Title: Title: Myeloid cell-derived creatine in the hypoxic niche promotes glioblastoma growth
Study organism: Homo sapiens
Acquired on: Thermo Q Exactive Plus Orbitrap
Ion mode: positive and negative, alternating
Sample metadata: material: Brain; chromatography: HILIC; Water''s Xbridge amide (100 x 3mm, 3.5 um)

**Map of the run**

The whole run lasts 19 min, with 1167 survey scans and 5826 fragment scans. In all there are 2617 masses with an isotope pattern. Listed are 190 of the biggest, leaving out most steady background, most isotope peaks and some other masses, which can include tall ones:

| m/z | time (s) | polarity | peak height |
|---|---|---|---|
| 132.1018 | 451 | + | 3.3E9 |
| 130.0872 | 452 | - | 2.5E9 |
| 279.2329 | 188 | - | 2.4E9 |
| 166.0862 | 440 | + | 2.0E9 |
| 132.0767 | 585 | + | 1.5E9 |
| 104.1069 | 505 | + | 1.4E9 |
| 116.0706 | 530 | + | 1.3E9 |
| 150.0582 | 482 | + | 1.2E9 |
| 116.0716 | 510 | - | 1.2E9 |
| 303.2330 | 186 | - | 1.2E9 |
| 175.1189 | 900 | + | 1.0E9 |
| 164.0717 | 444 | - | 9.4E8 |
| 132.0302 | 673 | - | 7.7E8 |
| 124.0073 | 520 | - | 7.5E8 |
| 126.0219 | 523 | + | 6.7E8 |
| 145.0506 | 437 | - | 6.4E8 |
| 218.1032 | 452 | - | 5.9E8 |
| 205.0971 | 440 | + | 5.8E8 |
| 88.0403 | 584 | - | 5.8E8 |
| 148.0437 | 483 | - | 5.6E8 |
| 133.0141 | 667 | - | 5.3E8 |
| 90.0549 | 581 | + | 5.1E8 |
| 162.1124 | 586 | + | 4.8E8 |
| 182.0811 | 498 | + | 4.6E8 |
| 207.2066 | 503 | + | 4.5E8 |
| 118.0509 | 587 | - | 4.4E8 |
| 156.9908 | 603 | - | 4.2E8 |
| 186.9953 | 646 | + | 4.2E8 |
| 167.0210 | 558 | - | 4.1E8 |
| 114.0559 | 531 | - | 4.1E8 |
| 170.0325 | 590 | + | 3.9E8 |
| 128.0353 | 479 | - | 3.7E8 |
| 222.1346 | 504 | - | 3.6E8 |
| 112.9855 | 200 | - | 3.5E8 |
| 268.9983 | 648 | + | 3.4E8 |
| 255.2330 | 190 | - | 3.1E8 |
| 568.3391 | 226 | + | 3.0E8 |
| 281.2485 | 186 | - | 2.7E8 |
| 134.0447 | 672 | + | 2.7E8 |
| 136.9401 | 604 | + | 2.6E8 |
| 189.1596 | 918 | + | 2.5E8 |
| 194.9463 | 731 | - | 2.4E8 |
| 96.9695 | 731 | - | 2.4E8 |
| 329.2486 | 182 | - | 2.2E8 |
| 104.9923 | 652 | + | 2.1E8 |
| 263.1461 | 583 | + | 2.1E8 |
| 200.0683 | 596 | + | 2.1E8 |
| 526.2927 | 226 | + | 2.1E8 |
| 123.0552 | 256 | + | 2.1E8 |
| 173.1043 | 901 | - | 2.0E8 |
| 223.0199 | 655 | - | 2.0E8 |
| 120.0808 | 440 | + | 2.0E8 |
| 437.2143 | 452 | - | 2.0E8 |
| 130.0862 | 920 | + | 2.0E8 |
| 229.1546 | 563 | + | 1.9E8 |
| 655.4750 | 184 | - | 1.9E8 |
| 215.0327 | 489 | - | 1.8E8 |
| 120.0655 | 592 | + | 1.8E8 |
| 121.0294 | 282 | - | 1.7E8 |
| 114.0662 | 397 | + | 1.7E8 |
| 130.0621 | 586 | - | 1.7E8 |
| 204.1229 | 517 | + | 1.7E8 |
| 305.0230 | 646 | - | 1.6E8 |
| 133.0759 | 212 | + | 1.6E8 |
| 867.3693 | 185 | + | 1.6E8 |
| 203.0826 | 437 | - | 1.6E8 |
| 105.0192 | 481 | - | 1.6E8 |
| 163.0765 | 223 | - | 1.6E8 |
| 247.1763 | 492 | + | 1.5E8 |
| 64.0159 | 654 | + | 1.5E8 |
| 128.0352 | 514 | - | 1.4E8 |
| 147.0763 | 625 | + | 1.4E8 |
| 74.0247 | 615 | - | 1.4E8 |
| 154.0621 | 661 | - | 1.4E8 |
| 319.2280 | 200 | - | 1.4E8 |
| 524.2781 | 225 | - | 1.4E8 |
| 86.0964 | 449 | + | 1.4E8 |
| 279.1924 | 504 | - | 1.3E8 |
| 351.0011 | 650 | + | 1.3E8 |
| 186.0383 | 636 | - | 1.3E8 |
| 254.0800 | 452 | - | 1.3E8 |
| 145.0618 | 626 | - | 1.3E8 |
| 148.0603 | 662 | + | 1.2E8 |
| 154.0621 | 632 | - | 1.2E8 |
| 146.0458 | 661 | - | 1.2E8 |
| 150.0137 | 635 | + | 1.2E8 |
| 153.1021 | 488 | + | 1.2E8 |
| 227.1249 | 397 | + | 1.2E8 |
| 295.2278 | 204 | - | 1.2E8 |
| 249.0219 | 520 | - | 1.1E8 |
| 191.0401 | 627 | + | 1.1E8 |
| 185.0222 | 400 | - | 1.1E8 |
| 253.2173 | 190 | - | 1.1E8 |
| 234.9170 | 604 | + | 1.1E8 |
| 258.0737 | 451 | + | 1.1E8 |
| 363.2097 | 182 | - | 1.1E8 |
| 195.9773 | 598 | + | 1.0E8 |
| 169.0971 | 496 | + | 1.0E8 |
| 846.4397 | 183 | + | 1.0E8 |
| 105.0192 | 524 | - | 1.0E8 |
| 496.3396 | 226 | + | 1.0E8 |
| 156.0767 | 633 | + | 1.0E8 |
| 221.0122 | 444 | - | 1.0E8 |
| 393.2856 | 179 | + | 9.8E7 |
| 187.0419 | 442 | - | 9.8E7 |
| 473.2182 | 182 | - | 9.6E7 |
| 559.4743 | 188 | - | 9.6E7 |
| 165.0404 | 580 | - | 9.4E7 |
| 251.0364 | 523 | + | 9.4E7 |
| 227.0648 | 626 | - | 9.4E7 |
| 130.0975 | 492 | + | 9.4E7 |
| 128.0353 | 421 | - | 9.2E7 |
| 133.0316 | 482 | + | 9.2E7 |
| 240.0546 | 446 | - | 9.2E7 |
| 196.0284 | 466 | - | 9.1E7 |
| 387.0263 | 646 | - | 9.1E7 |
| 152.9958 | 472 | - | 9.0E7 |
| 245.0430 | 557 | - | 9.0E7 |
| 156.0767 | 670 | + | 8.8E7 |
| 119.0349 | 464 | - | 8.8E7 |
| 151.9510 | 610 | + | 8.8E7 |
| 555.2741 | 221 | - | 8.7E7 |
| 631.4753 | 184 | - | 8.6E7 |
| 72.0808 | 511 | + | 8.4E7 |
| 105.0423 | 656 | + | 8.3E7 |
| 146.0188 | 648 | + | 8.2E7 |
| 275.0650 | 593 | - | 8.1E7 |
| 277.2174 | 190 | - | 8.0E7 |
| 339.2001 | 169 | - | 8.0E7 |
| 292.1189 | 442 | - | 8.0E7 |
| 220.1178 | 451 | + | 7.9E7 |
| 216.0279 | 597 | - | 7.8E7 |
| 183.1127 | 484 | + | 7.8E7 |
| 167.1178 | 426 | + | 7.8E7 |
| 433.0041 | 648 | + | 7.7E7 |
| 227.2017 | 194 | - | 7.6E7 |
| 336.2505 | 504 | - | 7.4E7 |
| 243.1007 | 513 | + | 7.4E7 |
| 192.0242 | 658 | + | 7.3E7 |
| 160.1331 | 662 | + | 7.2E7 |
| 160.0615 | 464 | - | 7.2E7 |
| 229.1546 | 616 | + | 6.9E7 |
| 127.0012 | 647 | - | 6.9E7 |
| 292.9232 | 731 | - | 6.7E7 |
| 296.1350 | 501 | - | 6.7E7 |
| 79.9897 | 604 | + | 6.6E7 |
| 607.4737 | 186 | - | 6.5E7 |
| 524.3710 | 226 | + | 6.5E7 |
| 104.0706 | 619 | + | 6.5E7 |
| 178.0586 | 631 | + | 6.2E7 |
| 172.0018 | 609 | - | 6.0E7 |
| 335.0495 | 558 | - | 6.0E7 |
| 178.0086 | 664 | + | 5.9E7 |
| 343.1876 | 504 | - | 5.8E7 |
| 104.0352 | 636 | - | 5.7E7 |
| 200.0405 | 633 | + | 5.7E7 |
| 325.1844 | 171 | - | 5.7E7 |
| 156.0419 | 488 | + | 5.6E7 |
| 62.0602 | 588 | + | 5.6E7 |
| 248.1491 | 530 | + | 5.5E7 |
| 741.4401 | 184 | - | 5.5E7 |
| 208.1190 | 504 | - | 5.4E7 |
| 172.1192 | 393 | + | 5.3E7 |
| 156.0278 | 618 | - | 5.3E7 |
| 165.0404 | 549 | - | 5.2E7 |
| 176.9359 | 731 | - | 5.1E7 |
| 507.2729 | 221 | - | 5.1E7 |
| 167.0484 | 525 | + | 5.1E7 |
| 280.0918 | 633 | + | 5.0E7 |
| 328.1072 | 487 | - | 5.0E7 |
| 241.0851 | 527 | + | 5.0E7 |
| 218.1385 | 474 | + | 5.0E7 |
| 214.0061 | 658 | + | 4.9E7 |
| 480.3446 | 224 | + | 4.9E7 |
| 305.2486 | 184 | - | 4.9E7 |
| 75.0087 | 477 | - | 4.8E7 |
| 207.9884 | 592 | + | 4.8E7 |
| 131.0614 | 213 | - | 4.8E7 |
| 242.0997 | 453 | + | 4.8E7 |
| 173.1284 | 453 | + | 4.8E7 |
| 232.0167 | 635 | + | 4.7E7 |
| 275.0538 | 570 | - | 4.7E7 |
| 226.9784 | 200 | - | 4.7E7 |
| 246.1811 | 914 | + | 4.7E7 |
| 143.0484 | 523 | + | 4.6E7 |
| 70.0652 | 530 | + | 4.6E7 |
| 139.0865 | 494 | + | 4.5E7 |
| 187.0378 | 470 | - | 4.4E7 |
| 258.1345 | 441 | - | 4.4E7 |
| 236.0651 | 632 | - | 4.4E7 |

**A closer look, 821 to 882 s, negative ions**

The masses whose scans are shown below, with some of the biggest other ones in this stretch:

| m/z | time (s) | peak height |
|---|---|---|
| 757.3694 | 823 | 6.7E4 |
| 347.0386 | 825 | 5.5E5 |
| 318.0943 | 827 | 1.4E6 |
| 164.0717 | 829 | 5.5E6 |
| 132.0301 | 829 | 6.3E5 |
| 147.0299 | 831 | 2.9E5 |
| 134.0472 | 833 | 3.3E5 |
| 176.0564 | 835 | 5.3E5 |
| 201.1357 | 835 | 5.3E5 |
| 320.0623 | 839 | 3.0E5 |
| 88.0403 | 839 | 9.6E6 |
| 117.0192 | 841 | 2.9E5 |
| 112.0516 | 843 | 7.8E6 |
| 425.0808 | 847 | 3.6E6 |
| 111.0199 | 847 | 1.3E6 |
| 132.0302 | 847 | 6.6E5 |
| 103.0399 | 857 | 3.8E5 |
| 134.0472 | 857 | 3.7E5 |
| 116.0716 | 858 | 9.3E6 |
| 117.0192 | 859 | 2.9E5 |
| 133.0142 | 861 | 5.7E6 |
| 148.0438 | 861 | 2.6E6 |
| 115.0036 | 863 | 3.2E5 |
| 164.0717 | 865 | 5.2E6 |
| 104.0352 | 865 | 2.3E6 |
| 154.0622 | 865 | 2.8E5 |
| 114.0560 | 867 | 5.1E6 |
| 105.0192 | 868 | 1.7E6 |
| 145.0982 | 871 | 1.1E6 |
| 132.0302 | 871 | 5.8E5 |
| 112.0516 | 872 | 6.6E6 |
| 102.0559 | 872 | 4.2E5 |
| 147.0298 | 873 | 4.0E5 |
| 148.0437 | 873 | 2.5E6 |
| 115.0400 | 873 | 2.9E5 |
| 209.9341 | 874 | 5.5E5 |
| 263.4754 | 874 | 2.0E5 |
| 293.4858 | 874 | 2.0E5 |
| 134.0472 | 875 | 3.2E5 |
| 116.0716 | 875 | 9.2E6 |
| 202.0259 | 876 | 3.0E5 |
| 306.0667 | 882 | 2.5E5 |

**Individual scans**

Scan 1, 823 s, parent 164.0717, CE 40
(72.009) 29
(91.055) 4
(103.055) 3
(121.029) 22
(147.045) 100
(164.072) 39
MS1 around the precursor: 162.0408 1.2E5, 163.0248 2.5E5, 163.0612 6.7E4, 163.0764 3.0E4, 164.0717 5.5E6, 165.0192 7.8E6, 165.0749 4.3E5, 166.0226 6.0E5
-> [M-H]- of C9H11NO2; best candidate, uncertain: Phenylalanine, NC(Cc1ccccc1)C(=O)O. Estimated probability 0.66.
Possible structures for C9H11NO2 [M-H]- (probability): Phenylalanine, NC(Cc1ccccc1)C(=O)O, p=66%; not listed, p=34%
Fragment ions: 72.009 C2H2NO2- (loss of C7H8); 121.029 C7H5O2- (loss of C2H5N); 147.045 C9H7O2- (loss of NH3); 164.072 C9H10NO2- (precursor)

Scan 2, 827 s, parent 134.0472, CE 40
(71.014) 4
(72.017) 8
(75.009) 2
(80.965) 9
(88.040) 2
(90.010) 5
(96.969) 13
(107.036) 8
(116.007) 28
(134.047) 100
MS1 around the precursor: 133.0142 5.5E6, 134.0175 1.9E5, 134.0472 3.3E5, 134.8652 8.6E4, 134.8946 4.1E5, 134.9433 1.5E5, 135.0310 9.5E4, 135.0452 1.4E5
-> Composition C5H4N5-; not identified further.

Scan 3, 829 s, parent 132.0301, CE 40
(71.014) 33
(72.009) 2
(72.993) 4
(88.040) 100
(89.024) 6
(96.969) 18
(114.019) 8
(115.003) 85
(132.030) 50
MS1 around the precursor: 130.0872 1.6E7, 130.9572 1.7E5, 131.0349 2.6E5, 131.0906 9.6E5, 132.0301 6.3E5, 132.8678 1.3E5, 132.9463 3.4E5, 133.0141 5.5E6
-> Best ion formula, uncertain: C4H6NO4-. This spectrum alone may not be enough to confirm it. Estimated probability 0.77.
Fragment ions: 71.014 C3H3O2- (loss of CH3NO2); 88.040 C3H6NO2- (loss of CO2); 89.024 C3H5O3- (loss of HNCO); 114.019 C4H4NO3- (loss of H2O); 115.003 C4H3O4- (loss of NH3); 132.030 C4H6NO4- (precursor)

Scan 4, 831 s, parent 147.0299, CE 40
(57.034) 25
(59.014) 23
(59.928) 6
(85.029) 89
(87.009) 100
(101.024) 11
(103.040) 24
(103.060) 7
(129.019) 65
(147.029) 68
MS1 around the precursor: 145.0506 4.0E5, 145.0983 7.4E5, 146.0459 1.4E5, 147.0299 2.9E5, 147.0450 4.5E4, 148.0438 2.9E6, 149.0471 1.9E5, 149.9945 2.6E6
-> C5H8O5, seen as [M-H]-. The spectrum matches Citramalic acid, CC(O)(CC(=O)O)C(=O)O (MSI level 2).
Fragment ions: 57.034 C3H5O- (loss of C2H2O4); 59.014 C2H3O2- acetate or sugar cross-ring ion; 85.029 C4H5O2- (loss of CH2O3); 87.009 C3H3O3- (loss of C2H4O2); 101.024 C4H5O3- (loss of CH2O2); 103.040 C4H7O3- (loss of CO2); 129.019 C5H5O4- (loss of H2O); 147.029 C5H7O5- (precursor)

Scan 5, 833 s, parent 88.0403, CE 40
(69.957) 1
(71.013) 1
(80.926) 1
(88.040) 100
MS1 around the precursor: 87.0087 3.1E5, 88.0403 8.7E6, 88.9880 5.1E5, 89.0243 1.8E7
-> C3H6NO2-; most likely C3H7NO2 as [M-H]-. No structure assigned.

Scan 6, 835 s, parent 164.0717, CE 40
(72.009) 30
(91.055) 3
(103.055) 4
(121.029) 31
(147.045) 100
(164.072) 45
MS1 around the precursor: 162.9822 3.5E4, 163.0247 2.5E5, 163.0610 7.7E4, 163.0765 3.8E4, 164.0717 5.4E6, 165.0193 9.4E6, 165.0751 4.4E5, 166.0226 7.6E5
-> [M-H]- of C9H11NO2; best candidate, uncertain: Phenylalanine, NC(Cc1ccccc1)C(=O)O. Estimated probability 0.54.
Possible structures for C9H11NO2 [M-H]- (probability): Phenylalanine, NC(Cc1ccccc1)C(=O)O, p=54%; not listed, p=46%
Fragment ions: 72.009 C2H2NO2- (loss of C7H8); 103.055 C8H7- (loss of CH3NO2); 121.029 C7H5O2- (loss of C2H5N); 147.045 C9H7O2- (loss of NH3); 164.072 C9H10NO2- (precursor)

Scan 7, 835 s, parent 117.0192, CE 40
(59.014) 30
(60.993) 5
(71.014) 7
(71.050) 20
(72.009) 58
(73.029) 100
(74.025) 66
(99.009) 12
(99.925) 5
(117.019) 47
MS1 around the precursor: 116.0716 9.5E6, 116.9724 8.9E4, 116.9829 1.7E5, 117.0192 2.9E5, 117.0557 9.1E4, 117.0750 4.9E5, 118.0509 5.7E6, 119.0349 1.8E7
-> Composition C4H5O4-; not identified further. The spectrum may be mixed.

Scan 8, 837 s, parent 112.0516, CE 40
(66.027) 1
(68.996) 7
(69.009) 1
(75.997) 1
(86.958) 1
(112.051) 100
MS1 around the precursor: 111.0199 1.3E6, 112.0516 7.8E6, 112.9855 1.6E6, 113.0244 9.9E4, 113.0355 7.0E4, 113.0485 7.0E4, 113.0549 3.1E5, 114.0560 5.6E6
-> Best ion formula, uncertain: C4H6N3O-.

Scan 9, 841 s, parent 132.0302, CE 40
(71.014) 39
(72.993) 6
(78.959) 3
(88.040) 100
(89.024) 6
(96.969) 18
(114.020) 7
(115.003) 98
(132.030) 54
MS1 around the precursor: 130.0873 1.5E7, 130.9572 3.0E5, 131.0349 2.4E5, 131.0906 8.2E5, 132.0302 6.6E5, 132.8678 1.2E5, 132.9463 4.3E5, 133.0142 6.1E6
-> Best ion formula, uncertain: C4H6NO4-. This spectrum alone may not be enough to confirm it. Estimated probability 0.77.
Fragment ions: 71.014 C3H3O2- (loss of CH3NO2); 72.993 C2HO3- (loss of C2H5NO); 88.040 C3H6NO2- (loss of CO2); 89.024 C3H5O3- (loss of HNCO); 114.020 C4H4NO3- (loss of H2O); 115.003 C4H3O4- (loss of NH3); 132.030 C4H6NO4- (precursor)

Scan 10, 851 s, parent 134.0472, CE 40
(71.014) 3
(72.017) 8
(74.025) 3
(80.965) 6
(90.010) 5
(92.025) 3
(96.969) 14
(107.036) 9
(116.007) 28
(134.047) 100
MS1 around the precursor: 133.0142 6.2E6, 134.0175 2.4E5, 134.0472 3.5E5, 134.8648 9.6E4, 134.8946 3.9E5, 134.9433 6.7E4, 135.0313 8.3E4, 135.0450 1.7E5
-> Composition C5H4N5-; not identified further.

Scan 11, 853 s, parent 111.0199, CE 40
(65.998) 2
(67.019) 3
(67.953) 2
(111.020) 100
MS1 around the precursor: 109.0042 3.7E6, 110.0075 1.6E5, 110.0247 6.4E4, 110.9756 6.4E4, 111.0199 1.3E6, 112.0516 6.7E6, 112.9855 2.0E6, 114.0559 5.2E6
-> Composition C4H3N2O2-; not identified further.

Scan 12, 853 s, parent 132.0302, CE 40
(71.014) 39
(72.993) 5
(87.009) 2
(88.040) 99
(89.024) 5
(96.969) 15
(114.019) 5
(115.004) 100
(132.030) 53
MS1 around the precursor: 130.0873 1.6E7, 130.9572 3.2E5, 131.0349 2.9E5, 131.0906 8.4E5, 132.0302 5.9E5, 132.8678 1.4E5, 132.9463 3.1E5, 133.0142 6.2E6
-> Best ion formula, uncertain: C4H6NO4-. This spectrum alone may not be enough to confirm it. Estimated probability 0.77.
Fragment ions: 71.014 C3H3O2- (loss of CH3NO2); 72.993 C2HO3- (loss of C2H5NO); 88.040 C3H6NO2- (loss of CO2); 89.024 C3H5O3- (loss of HNCO); 114.019 C4H4NO3- (loss of H2O); 115.004 C4H3O4- (loss of NH3); 132.030 C4H6NO4- (precursor)

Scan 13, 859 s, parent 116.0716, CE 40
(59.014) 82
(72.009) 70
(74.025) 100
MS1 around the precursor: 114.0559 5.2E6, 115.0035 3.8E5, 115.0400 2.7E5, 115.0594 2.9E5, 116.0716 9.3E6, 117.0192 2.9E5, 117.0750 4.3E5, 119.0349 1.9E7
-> Composition C5H10NO2-; not identified further. Estimated probability 1.00.
Fragment ions: 59.014 C2H3O2- (loss of C3H7N); 72.009 C2H2NO2- (loss of C3H8); 74.025 C2H4NO2- (loss of C3H6)

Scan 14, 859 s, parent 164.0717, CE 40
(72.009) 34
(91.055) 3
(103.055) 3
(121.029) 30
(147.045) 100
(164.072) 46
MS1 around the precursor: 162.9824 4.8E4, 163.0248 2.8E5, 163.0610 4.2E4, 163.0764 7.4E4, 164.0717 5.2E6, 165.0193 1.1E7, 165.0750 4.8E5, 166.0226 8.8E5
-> [M-H]- of C9H11NO2; best candidate, uncertain: Phenylalanine, NC(Cc1ccccc1)C(=O)O. Estimated probability 0.54.
Possible structures for C9H11NO2 [M-H]- (probability): Phenylalanine, NC(Cc1ccccc1)C(=O)O, p=54%; not listed, p=46%
Fragment ions: 72.009 C2H2NO2- (loss of C7H8); 121.029 C7H5O2- (loss of C2H5N); 147.045 C9H7O2- (loss of NH3); 164.072 C9H10NO2- (precursor)

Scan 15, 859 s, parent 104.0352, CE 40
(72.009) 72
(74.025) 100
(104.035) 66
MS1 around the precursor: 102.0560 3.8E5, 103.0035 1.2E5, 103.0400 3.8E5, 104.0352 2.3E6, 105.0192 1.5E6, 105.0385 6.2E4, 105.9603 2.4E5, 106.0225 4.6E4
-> C3H6NO3-; most likely C3H7NO3 as [M-H]-. No structure assigned. Estimated probability 0.99.
Possible structures for C3H7NO3 [M-H]- (probability): SERINE, NC(CO)C(=O)O, p=48%; 2,3-dihydroxypropanamide, NC(=O)C(O)CO, p=13%; N,2-dihydroxy-N-methylacetamide, CN(O)C(=O)CO (in silico), p=3%; not listed, p=36%
Fragment ions: 72.009 C2H2NO2- (loss of CH4O); 74.025 C2H4NO2- (loss of CH2O); 104.035 C3H6NO3- (precursor)

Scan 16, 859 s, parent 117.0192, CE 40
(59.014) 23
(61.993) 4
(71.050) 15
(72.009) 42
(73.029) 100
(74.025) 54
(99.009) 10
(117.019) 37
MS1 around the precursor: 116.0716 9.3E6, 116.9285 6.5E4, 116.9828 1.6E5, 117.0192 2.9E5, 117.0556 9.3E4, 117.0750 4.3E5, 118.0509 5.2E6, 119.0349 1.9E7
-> Composition C4H5O4-; not identified further. Estimated probability 1.00.
Fragment ions: 59.014 C2H3O2- (loss of C2H2O2); 73.029 C3H5O2- (loss of CO2); 99.009 C4H3O3- (loss of H2O); 117.019 C4H5O4- (precursor)

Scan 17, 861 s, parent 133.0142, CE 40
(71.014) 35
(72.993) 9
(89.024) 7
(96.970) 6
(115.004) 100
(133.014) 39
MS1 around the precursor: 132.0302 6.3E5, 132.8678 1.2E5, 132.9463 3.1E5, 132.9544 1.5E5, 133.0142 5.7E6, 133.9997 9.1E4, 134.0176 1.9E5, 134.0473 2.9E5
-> Composition C4H5O5-; not identified further. Estimated probability 1.00.
Fragment ions: 71.014 C3H3O2- (loss of CH2O3); 72.993 C2HO3- (loss of C2H4O2); 89.024 C3H5O3- (loss of CO2); 115.004 C4H3O4- (loss of H2O); 133.014 C4H5O5- (precursor)

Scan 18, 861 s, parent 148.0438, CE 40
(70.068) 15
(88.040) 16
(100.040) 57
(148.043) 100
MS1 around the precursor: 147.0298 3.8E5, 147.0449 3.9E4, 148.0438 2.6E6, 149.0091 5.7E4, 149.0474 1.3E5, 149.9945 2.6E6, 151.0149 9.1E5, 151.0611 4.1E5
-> C5H10NO2S-; most likely C5H11NO2S as [M-H]-. No structure assigned. Estimated probability 0.98.
Possible structures for C5H11NO2S [M-H]- (probability): Methionine, CSCCC(N)C(=O)O, p=30%; 2-(ethylamino)-3-sulfanylpropanoic acid, CCNC(CS)C(=O)O, p=5%; not listed, p=65%
Fragment ions: 88.040 C3H6NO2- (loss of C2H4S); 100.040 C4H6NO2- (loss of CH4S); 148.043 C5H10NO2S- (precursor)

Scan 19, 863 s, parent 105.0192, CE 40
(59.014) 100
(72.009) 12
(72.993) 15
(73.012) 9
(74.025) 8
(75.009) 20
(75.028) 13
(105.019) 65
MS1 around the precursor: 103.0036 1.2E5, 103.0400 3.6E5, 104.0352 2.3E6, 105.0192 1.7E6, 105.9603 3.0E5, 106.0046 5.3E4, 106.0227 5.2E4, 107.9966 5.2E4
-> Composition C3H5O4-; not identified further. Estimated probability 1.00.
Fragment ions: 59.014 C2H3O2- (loss of CH2O2); 72.993 C2HO3- (loss of CH4O); 75.009 C2H3O3- (loss of CH2O); 105.019 C3H5O4- (precursor)

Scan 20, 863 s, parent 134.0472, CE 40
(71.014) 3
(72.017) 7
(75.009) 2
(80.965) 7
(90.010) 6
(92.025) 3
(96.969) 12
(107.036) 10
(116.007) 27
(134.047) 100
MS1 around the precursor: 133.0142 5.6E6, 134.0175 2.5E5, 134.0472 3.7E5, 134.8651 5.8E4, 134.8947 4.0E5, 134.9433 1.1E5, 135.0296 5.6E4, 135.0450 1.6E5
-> Composition C5H4N5-; not identified further.

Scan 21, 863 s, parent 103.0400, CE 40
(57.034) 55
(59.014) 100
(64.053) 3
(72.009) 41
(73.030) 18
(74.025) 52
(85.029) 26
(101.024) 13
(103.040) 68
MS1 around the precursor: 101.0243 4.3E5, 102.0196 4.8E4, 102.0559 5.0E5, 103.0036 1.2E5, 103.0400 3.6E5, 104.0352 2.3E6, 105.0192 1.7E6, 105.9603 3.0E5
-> Composition C4H7O3-; not identified further. Estimated probability 1.00.
Fragment ions: 57.034 C3H5O- (loss of CH2O2); 59.014 C2H3O2- (loss of C2H4O); 73.030 C3H5O2- (loss of CH2O); 85.029 C4H5O2- (loss of H2O); 103.040 C4H7O3- (precursor)

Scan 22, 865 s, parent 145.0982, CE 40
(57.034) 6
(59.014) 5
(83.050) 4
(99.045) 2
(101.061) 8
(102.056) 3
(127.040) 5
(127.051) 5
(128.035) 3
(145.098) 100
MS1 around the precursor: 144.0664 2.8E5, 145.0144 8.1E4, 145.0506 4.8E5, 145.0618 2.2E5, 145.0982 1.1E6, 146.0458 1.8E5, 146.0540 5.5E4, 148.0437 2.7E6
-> Composition C6H13N2O2-; not identified further. Estimated probability 1.00.
Fragment ions: 57.034 C3H5O- (loss of C3H8N2O); 59.014 C2H3O2- (loss of C4H10N2); 83.050 C5H7O- (loss of CH6N2O); 99.045 C5H7O2- (loss of CH6N2); 101.061 C5H9O2- (loss of CH4N2); 102.056 C4H8NO2- (loss of C2H5N); 145.098 C6H13N2O2- (precursor)

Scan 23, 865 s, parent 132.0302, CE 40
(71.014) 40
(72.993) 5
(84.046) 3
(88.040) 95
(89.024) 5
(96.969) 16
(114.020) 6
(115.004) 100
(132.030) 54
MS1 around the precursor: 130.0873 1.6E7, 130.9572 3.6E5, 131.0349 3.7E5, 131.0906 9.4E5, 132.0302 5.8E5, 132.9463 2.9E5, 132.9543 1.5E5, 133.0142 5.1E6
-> Best ion formula, uncertain: C4H6NO4-. This spectrum alone may not be enough to confirm it. Estimated probability 0.77.
Fragment ions: 71.014 C3H3O2- (loss of CH3NO2); 72.993 C2HO3- (loss of C2H5NO); 88.040 C3H6NO2- (loss of CO2); 89.024 C3H5O3- (loss of HNCO); 114.020 C4H4NO3- (loss of H2O); 115.004 C4H3O4- (loss of NH3); 132.030 C4H6NO4- (precursor)

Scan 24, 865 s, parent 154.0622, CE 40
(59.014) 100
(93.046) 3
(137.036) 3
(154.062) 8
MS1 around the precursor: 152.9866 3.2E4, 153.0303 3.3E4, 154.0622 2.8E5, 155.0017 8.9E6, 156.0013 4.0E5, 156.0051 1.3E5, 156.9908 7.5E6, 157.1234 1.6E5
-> Composition C6H8N3O2-; not identified further. Estimated probability 0.99.
Fragment ions: 59.014 C2H3O2- (loss of C4H5N3); 154.062 C6H8N3O2- (precursor)

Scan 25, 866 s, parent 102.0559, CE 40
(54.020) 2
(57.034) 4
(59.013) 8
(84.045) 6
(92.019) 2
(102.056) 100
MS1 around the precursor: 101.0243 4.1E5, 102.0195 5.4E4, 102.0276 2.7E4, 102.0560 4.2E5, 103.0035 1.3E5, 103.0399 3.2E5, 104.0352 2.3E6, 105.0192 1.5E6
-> Composition C4H8NO2-; not identified further. Estimated probability 1.00.
Fragment ions: 57.034 C3H5O- (loss of CH3NO); 59.013 C2H3O2- (loss of C2H5N); 84.045 C4H6NO- (loss of H2O); 102.056 C4H8NO2- (precursor)

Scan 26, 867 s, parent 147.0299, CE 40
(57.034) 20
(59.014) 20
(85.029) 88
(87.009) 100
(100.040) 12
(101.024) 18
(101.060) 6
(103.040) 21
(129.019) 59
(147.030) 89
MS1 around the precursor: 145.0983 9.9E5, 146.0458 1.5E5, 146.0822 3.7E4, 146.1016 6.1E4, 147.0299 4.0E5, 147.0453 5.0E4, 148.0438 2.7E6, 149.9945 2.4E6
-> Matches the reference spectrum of Citramalic acid. Formula C5H8O5, ion [M-H]-, structure CC(O)(CC(=O)O)C(=O)O.
Fragment ions: 57.034 C3H5O- (loss of C2H2O4); 59.014 C2H3O2- acetate or sugar cross-ring ion; 85.029 C4H5O2- (loss of CH2O3); 87.009 C3H3O3- (loss of C2H4O2); 101.024 C4H5O3- (loss of CH2O2); 103.040 C4H7O3- (loss of CO2); 129.019 C5H5O4- (loss of H2O); 147.030 C5H7O5- (precursor)

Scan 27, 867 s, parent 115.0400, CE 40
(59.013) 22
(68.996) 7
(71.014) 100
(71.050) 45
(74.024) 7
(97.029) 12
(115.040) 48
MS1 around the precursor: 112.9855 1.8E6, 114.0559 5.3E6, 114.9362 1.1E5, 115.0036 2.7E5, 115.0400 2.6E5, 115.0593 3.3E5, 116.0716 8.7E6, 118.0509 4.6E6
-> Composition C5H7O3-; not identified further. Estimated probability 1.00.
Fragment ions: 59.013 C2H3O2- (loss of C3H4O); 71.014 C3H3O2- (loss of C2H4O); 71.050 C4H7O- (loss of CO2); 97.029 C5H5O2- (loss of H2O); 115.040 C5H7O3- (precursor)

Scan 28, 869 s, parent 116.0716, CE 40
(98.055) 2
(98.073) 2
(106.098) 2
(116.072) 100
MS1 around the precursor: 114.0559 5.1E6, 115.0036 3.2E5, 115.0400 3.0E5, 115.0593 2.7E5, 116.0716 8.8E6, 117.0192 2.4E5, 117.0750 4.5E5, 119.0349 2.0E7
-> Composition C5H10NO2-; not identified further.

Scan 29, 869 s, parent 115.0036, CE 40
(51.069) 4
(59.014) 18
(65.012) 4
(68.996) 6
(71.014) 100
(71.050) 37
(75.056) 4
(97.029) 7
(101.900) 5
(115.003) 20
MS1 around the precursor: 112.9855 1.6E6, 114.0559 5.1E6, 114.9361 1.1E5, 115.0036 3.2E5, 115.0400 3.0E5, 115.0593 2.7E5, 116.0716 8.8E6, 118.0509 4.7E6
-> Composition C4H3O4-; not identified further. Estimated probability 1.00.
Fragment ions: 59.014 C2H3O2- (loss of C2O2); 71.014 C3H3O2- (loss of CO2); 115.003 C4H3O4- (precursor)

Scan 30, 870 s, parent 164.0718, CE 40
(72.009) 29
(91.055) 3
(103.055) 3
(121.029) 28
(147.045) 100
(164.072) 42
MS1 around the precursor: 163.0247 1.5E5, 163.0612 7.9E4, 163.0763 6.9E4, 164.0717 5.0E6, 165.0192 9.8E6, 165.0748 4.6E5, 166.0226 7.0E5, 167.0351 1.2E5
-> [M-H]- of C9H11NO2; best candidate, uncertain: Phenylalanine, NC(Cc1ccccc1)C(=O)O. Estimated probability 0.54.
Possible structures for C9H11NO2 [M-H]- (probability): Phenylalanine, NC(Cc1ccccc1)C(=O)O, p=54%; not listed, p=46%
Fragment ions: 72.009 C2H2NO2- (loss of C7H8); 121.029 C7H5O2- (loss of C2H5N); 147.045 C9H7O2- (loss of NH3); 164.072 C9H10NO2- (precursor)

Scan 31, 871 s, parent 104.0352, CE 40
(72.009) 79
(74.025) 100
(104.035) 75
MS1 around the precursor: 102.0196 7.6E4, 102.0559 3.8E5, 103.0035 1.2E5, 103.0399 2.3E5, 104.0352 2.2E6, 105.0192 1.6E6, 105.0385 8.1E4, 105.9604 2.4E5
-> C3H6NO3-; most likely C3H7NO3 as [M-H]-. No structure assigned. Estimated probability 0.98.
Possible structures for C3H7NO3 [M-H]- (probability): SERINE, NC(CO)C(=O)O, p=48%; 2,3-dihydroxypropanamide, NC(=O)C(O)CO, p=11%; N,2-dihydroxy-N-methylacetamide, CN(O)C(=O)CO (in silico), p=3%; not listed, p=38%
Fragment ions: 72.009 C2H2NO2- (loss of CH4O); 74.025 C2H4NO2- (loss of CH2O); 104.035 C3H6NO3- (precursor)

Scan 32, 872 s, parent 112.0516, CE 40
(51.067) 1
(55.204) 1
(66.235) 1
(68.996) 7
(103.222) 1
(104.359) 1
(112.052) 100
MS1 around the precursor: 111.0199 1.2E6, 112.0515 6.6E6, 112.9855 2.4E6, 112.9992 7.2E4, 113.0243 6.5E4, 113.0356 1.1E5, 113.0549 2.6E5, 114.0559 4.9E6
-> Composition C4H6N3O-; not identified further. This scan alone may not settle the call.

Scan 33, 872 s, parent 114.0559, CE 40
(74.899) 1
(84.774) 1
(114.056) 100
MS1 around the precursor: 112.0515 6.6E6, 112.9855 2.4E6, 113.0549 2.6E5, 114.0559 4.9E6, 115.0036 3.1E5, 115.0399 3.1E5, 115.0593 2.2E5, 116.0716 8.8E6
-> Composition C5H8NO2-; not identified further. This scan alone may not settle the call.

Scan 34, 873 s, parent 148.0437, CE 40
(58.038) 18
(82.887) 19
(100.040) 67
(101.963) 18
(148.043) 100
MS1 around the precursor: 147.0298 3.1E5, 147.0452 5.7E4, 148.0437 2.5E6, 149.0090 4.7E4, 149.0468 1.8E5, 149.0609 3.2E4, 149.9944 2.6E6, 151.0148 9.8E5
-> C5H10NO2S-; most likely C5H11NO2S as [M-H]-. No structure assigned. Estimated probability 0.98.
Possible structures for C5H11NO2S [M-H]- (probability): Methionine, CSCCC(N)C(=O)O, p=30%; not listed, p=70%
Fragment ions: 100.040 C4H6NO2- (loss of CH4S); 148.043 C5H10NO2S- (precursor)

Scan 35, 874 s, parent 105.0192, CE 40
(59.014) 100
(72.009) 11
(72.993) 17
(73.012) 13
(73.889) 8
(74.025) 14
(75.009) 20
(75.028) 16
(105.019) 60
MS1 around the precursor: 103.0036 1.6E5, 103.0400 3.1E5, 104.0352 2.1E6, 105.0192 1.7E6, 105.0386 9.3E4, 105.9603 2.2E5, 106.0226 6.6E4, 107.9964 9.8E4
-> Composition C3H5O4-; not identified further. Estimated probability 1.00.
Fragment ions: 59.014 C2H3O2- (loss of CH2O2); 72.993 C2HO3- (loss of CH4O); 75.009 C2H3O3- (loss of CH2O); 105.019 C3H5O4- (precursor)

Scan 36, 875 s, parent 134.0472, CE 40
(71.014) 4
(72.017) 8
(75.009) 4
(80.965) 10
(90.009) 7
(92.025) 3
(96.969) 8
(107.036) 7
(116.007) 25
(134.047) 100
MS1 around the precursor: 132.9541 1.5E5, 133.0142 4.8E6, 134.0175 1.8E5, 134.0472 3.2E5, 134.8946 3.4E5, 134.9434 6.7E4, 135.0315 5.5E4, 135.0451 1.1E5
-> Composition C5H4N5-; not identified further.

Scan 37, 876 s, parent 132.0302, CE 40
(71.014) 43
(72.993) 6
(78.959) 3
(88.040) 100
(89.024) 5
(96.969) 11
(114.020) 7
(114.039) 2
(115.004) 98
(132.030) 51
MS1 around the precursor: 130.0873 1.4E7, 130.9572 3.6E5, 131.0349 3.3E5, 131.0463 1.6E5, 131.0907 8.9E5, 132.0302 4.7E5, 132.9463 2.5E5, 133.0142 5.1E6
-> Best ion formula, uncertain: C4H6NO4-. This spectrum alone may not be enough to confirm it. Estimated probability 0.77.
Fragment ions: 71.014 C3H3O2- (loss of CH3NO2); 72.993 C2HO3- (loss of C2H5NO); 88.040 C3H6NO2- (loss of CO2); 89.024 C3H5O3- (loss of HNCO); 114.020 C4H4NO3- (loss of H2O); 115.004 C4H3O4- (loss of NH3); 132.030 C4H6NO4- (precursor)

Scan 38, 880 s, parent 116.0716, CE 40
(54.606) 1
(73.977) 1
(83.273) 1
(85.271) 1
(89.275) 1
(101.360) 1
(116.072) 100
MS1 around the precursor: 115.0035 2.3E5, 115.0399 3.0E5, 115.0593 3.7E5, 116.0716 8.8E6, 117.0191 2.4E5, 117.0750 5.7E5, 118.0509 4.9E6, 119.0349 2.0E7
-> Composition C5H10NO2-; not identified further. This scan alone may not settle the call.

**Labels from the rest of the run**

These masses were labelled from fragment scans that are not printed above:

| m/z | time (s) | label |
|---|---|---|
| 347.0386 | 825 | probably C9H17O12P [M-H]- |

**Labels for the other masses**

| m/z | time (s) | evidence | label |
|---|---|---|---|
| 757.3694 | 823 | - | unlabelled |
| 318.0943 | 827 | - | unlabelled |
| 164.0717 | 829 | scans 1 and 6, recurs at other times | tentatively Phenylalanine, C9H11NO2 [M-H]- (perhaps background, or a peak's tail) |
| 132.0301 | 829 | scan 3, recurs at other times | tentatively C4H6NO4- (perhaps background, or a peak's tail) |
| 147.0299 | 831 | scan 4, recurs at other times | putatively Citramalic acid, C5H8O5 [M-H]- (perhaps background, or a peak's tail) |
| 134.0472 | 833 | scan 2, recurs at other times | probably C5H4N5- (perhaps background, or a peak's tail) |
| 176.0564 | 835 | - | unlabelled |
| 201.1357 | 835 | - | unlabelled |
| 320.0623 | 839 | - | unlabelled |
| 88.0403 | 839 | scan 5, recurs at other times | probably C3H7NO2 [M-H]- (perhaps background, or a peak's tail) |
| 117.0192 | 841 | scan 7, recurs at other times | probably C4H5O4- (the spectrum may be mixed) (perhaps background, or a peak's tail) |
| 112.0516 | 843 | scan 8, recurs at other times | tentatively C4H6N3O- (perhaps background, or a peak's tail) |
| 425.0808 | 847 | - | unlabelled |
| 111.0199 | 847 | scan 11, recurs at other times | probably C4H3N2O2- (perhaps background, or a peak's tail) |
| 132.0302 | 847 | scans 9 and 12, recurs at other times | tentatively C4H6NO4- (perhaps background, or a peak's tail) |
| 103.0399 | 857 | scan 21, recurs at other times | C4H7O3- (perhaps background, or a peak's tail) |
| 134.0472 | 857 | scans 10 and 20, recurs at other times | probably C5H4N5- (perhaps background, or a peak's tail) |
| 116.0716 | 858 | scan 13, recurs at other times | C5H10NO2- (perhaps background, or a peak's tail) |
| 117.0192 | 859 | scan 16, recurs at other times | C4H5O4- (perhaps background, or a peak's tail) |
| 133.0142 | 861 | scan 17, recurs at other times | C4H5O5- (perhaps background, or a peak's tail) |
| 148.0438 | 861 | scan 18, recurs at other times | probably C5H11NO2S [M-H]- (perhaps background, or a peak's tail) |
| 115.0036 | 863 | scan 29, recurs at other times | C4H3O4- (perhaps background, or a peak's tail) |
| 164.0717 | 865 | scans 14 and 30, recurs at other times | tentatively Phenylalanine, C9H11NO2 [M-H]- (perhaps background, or a peak's tail) |
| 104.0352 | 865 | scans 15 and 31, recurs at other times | probably C3H7NO3 [M-H]- (perhaps background, or a peak's tail) |
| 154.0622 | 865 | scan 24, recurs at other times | C6H8N3O2- (perhaps background, or a peak's tail) |
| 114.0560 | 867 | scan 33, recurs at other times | probably C5H8NO2- (perhaps background, or a peak's tail) |
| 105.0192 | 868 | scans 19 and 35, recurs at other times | C3H5O4- (perhaps background, or a peak's tail) |
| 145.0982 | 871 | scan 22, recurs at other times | C6H13N2O2- (perhaps background, or a peak's tail) |
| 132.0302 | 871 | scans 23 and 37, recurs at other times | tentatively C4H6NO4- (perhaps background, or a peak's tail) |
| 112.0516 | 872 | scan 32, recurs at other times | probably C4H6N3O- (perhaps background, or a peak's tail) |
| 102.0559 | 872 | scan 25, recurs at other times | C4H8NO2- (perhaps background, or a peak's tail) |
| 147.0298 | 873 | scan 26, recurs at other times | putatively Citramalic acid, C5H8O5 [M-H]- (perhaps background, or a peak's tail) |
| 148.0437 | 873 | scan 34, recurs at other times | probably C5H11NO2S [M-H]- (perhaps background, or a peak's tail) |
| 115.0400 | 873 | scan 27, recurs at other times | C5H7O3- (perhaps background, or a peak's tail) |
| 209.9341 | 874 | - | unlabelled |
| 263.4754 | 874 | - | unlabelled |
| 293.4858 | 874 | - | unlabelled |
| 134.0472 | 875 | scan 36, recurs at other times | probably C5H4N5- (perhaps background, or a peak's tail) |
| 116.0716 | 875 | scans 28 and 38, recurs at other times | probably C5H10NO2- (perhaps background, or a peak's tail) |
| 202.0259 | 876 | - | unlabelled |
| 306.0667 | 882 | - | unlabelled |